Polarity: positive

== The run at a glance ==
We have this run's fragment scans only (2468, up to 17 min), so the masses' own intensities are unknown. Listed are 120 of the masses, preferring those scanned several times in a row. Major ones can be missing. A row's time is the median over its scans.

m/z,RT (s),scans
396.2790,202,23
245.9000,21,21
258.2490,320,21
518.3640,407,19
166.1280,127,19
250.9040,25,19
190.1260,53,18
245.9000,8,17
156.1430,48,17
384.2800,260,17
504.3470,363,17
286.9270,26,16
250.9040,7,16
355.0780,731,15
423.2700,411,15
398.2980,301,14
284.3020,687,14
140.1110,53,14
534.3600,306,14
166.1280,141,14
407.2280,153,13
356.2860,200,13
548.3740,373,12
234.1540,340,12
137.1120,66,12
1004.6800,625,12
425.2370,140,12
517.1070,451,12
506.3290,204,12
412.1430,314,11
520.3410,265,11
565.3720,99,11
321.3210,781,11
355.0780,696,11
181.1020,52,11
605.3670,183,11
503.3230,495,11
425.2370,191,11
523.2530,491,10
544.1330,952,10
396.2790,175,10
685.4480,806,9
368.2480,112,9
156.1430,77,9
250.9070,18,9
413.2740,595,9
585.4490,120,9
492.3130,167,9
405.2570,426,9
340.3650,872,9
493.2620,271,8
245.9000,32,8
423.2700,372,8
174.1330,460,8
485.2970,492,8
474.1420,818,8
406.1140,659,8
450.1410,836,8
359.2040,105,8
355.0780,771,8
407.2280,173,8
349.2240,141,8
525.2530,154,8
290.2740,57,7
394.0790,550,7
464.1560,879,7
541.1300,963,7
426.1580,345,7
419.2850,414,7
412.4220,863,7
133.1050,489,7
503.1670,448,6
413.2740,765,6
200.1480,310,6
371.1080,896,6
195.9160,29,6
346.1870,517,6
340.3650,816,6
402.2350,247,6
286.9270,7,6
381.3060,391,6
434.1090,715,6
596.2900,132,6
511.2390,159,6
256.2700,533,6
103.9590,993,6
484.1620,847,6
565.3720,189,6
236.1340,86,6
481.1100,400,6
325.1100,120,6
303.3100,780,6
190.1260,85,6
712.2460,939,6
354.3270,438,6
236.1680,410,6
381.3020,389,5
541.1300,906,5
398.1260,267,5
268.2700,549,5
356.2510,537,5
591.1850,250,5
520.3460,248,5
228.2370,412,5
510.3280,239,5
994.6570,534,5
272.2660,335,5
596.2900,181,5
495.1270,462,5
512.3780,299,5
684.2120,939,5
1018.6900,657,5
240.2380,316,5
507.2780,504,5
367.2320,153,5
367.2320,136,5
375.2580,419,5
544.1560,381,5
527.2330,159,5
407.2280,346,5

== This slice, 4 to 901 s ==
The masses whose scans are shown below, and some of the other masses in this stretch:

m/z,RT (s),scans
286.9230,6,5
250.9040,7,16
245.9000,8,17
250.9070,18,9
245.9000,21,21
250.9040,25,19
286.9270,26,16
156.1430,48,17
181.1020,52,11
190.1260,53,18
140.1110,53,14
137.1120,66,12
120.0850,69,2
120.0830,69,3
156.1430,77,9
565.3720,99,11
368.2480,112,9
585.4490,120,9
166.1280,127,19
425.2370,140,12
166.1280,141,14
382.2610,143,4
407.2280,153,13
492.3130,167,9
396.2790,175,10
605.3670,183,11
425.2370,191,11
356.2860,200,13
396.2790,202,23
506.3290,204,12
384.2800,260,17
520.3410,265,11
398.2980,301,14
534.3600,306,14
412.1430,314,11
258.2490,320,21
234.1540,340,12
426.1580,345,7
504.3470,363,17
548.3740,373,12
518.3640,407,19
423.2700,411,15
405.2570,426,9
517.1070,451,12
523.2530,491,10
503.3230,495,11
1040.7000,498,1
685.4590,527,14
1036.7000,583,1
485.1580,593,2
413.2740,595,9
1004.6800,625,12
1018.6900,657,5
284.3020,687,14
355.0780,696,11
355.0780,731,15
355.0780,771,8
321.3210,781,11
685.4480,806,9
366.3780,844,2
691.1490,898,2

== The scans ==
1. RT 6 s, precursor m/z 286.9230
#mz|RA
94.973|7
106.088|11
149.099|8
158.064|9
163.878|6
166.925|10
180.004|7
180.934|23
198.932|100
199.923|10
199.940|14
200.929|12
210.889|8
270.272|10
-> Reads as inorganic or metal-containing ion. (p = 0.65)

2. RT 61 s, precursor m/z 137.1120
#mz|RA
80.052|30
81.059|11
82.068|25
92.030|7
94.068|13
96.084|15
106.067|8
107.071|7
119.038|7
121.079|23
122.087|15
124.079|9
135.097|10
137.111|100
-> Ion formula probably C5H17N2S+. Another ion of the same compound would help confirm this.

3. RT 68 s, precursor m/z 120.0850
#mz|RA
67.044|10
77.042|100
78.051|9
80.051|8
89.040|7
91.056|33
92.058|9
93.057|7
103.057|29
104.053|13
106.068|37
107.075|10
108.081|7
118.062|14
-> Neutral losses: NH3 to 103.057. Ion formula probably C5H14NS+. This spectrum alone may not be enough to confirm it. (p = 0.79)

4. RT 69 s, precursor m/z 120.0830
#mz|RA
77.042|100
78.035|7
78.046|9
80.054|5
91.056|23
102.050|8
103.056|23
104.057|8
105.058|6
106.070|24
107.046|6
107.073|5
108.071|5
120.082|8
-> Composition C5H14NS+; not identified further. (p = 0.95)

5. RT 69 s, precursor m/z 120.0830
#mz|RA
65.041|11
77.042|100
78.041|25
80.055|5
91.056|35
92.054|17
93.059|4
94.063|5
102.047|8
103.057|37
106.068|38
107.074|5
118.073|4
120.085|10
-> Composition C5H14NS+; not identified further. (p = 0.95)

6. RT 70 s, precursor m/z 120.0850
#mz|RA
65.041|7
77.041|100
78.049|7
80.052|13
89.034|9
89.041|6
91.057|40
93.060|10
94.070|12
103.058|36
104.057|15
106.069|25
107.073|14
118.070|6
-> Composition C5H14NS+; not identified further. (p = 0.95)

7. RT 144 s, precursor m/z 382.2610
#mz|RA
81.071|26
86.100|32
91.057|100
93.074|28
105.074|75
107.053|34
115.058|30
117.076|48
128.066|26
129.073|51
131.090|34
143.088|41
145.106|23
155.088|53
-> Ion formula probably C21H36NO5+. This scan alone may not settle the call. Some main peaks are unassigned, so the spectrum may be mixed.

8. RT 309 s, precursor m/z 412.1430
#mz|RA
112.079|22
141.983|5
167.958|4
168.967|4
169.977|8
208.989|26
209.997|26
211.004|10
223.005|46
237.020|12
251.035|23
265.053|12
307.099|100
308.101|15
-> Probably not a sample metabolite as such: iron adduct ion, FeC15H34NO6S+. (p = 0.64)

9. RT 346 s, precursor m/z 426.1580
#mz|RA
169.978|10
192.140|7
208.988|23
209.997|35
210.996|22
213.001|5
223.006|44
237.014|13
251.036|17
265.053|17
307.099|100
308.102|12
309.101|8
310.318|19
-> Probably not a sample metabolite as such: iron adduct ion, FeC16H36NO6S+. (p = 0.60)

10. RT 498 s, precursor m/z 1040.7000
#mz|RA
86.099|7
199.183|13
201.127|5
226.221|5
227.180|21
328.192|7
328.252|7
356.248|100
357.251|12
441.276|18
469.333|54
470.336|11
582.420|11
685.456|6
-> Fragment formulas: 328.192 C20H26NO3+, 227.180 C17H23+, 201.127 C14H17O+. Likely formula C52H93N7O14 ([M+H]+, ion C52H94N7O14+). (p = 0.92). Class: Carboxylic acids and derivatives.
Chance of each structure for C52H93N7O14 [M+H]+: 0.09 CC(C)CCCCCCCCC(O)CC(=O)NC(CCC(=O)O)C(=O)NC(CC(C)C)C(=O)NC(CC(C)C)C(=O)NC(C(=O)NC(CC(=O)O)C(=O)NC(CC(C)C)C(=O)NC(CC(C)C)C(=O)O)C(C)C | 0.08 Gageostatin A, CCC(C)CCCCCCCC(O)CC(=O)NC(CCC(=O)O)C(=O)NC(CC(C)C)C(=O)NC(CC(C)C)C(=O)NC(C(=O)NC(CC(=O)O)C(=O)NC(CC(C)C)C(=O)NC(CC(C)C)C(=O)O)C(C)C | 0.07 CCCCCCCCCCCC(O)CC(=O)NC(CCC(=O)O)C(=O)NC(CC(C)C)C(=O)NC(CC(C)C)C(=O)NC(C(=O)NC(CC(=O)O)C(=O)NC(CC(C)C)C(=O)NC(CC(C)C)C(=O)O)C(C)C | 0.76 none of these

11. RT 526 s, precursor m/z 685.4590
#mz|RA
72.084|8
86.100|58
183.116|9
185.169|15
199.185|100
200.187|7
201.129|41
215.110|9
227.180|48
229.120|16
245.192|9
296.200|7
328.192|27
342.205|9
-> Composition C33H61N6O9+; not identified further. This scan alone may not settle the call. Some main peaks are unassigned, so the spectrum may be mixed.

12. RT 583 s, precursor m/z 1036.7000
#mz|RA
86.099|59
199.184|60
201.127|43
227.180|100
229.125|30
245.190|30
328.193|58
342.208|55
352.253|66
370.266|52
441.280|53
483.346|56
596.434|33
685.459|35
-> [M+H]+ of C53H93N7O13: Surfactin C, CC(C)CCCCCCCCCC1CC(O)=NC(CCC(=O)O)C(O)=NC(CC(C)C)C(O)=NC(CC(C)C)C(O)=NC(C(C)C)C(O)=NC(CC(=O)O)C(O)=NC(CC(C)C)C(O)=NC(CC(C)C)C(=O)O1, or an isomer much like it. (p = 0.93).
Chance of each structure for C53H93N7O13 [M+H]+: 0.46 Surfactin C, CC(C)CCCCCCCCCC1CC(O)=NC(CCC(=O)O)C(O)=NC(CC(C)C)C(O)=NC(CC(C)C)C(O)=NC(C(C)C)C(O)=NC(CC(=O)O)C(O)=NC(CC(C)C)C(O)=NC(CC(C)C)C(=O)O1 | 0.03 CCC(C)CCCCCCCCC1CC(O)=NC(CCC(=O)O)C(O)=NC(CC(C)C)C(O)=NC(CC(C)C)C(O)=NC(C(C)C)C(O)=NC(CC(=O)O)C(O)=NC(CC(C)C)C(O)=NC(CC(C)C)C(=O)O1 | 0.51 none of these

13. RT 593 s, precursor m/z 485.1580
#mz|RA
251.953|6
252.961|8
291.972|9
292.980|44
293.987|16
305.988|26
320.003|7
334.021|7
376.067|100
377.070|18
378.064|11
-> Probably not a sample metabolite as such: iron adduct ion, FeC18H34N2O8Na+. (p = 0.61)

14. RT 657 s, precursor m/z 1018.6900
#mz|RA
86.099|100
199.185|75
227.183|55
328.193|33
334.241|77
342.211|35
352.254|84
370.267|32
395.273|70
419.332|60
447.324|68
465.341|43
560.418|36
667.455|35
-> Peaks explained: 419.332 C30H43O+, 395.273 C30H35+, 370.267 C14H36N5O6+, 352.254 C14H34N5O5+, 328.193 C9H26N7O6+. Ion formula probably C53H92N7O12+. (p = 0.56)

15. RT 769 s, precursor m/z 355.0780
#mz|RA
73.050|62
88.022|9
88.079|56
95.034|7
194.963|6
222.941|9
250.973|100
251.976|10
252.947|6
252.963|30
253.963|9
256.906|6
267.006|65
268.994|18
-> Reads as inorganic or metal-containing ion. This scan alone may not settle the call. (p = 0.72)

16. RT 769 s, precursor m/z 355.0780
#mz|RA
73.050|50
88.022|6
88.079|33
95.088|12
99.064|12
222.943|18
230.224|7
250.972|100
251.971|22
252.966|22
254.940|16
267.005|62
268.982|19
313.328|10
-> Reads as inorganic or metal-containing ion. This scan alone may not settle the call. (p = 0.72)

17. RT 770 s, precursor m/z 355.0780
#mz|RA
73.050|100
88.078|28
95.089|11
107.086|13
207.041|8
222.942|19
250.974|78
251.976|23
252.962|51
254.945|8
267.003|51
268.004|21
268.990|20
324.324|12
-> Reads as inorganic or metal-containing ion. This scan alone may not settle the call. (p = 0.72)

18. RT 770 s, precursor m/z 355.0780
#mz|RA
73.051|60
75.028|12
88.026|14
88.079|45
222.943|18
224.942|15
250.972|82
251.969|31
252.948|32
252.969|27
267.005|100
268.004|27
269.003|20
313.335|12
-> Reads as inorganic or metal-containing ion. This scan alone may not settle the call. (p = 0.70)

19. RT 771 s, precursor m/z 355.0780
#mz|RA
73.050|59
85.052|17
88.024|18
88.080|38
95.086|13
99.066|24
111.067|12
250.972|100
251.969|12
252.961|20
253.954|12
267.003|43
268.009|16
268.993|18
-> Reads as inorganic or metal-containing ion. This scan alone may not settle the call. (p = 0.71)

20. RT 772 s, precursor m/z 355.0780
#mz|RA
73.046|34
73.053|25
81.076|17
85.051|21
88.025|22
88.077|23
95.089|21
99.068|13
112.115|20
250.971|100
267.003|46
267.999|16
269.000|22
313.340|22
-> Reads as inorganic or metal-containing ion. This scan alone may not settle the call. (p = 0.71)

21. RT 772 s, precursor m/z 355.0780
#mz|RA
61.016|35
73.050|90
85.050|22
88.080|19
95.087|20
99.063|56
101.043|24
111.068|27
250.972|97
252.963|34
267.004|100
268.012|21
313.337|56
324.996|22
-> Reads as inorganic or metal-containing ion. This scan alone may not settle the call. (p = 0.70)

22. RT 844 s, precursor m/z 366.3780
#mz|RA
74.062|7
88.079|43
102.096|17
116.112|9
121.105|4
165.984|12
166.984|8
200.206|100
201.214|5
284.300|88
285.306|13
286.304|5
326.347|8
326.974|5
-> Ion formula probably C24H48NO+. This spectrum alone may not be enough to confirm it. Some main peaks are unassigned, so the spectrum may be mixed.

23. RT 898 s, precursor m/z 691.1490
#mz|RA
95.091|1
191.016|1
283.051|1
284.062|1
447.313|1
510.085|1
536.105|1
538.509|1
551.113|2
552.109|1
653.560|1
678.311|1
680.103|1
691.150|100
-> Ion formula probably C29H32NaO18+. This scan alone may not settle the call.

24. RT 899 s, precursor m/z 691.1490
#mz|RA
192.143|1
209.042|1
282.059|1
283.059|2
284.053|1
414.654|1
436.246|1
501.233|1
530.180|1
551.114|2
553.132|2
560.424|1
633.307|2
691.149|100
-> Assigned product ions: 551.114 C26H24NaO12+, 283.059 C14H12NaO5+, 209.042 C8H10NaO5+. Ion formula probably C29H32NaO18+.

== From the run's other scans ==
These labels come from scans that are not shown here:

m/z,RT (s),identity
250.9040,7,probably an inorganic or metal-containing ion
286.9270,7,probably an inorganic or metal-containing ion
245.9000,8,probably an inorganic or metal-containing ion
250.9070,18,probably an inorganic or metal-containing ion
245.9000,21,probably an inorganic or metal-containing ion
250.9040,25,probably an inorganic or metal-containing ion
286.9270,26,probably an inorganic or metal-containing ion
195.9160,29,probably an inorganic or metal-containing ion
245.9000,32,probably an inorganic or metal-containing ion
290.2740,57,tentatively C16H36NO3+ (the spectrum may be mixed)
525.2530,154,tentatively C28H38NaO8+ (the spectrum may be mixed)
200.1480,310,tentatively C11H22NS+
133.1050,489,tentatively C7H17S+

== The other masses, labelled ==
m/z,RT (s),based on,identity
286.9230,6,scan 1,probably an inorganic or metal-containing ion
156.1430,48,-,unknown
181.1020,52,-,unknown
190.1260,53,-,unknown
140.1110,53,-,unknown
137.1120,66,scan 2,tentatively C5H17N2S+
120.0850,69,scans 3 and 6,tentatively C5H14NS+
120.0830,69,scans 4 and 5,C5H14NS+
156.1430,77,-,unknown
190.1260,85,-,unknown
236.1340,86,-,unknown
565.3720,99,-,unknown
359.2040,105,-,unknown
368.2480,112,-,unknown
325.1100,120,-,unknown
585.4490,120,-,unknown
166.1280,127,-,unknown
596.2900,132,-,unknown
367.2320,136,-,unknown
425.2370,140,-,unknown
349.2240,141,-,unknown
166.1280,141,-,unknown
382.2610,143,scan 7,tentatively C21H36NO5+ (the spectrum may be mixed)
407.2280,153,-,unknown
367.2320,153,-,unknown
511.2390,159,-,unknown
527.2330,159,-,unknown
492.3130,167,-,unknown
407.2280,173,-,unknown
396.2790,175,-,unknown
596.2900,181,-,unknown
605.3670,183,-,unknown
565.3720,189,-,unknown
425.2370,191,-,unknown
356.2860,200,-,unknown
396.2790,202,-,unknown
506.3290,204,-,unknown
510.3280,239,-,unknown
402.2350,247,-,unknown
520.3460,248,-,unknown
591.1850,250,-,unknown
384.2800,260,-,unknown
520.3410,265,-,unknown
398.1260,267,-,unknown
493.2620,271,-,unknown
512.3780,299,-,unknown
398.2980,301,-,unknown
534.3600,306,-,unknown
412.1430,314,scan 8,probably an iron adduct ion
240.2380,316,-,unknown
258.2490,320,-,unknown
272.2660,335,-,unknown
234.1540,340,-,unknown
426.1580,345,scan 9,probably an iron adduct ion
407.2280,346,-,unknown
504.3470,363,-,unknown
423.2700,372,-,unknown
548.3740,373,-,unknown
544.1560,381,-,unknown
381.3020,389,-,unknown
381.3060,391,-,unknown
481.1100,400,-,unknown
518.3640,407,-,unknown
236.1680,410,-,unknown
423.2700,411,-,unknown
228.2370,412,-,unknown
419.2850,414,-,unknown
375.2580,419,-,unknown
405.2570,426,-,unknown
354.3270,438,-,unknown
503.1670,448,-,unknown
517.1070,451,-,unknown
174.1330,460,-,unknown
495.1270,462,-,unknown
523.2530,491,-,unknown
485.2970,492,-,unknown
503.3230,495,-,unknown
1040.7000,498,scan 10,probably C52H93N7O14 [M+H]+
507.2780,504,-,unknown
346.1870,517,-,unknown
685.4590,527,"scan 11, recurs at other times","probably C33H61N6O9+ (the spectrum may be mixed) (perhaps background, or a peak's tail)"
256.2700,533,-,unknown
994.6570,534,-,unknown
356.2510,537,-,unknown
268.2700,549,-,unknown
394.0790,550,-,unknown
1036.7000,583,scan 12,"Surfactin C or an isomer, C53H93N7O13 [M+H]+"
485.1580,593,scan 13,probably an iron adduct ion
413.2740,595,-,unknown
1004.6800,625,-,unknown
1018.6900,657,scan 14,tentatively C53H92N7O12+
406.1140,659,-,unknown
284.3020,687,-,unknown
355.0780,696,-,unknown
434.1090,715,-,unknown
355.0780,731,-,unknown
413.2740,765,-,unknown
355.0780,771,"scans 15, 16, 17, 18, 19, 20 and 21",probably an inorganic or metal-containing ion
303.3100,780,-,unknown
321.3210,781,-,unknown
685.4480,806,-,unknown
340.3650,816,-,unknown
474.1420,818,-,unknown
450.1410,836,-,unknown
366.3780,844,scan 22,tentatively C24H48NO+ (the spectrum may be mixed)
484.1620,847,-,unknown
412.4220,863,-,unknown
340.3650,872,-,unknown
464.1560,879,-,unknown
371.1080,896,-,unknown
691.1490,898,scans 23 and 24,tentatively C29H32NaO18+
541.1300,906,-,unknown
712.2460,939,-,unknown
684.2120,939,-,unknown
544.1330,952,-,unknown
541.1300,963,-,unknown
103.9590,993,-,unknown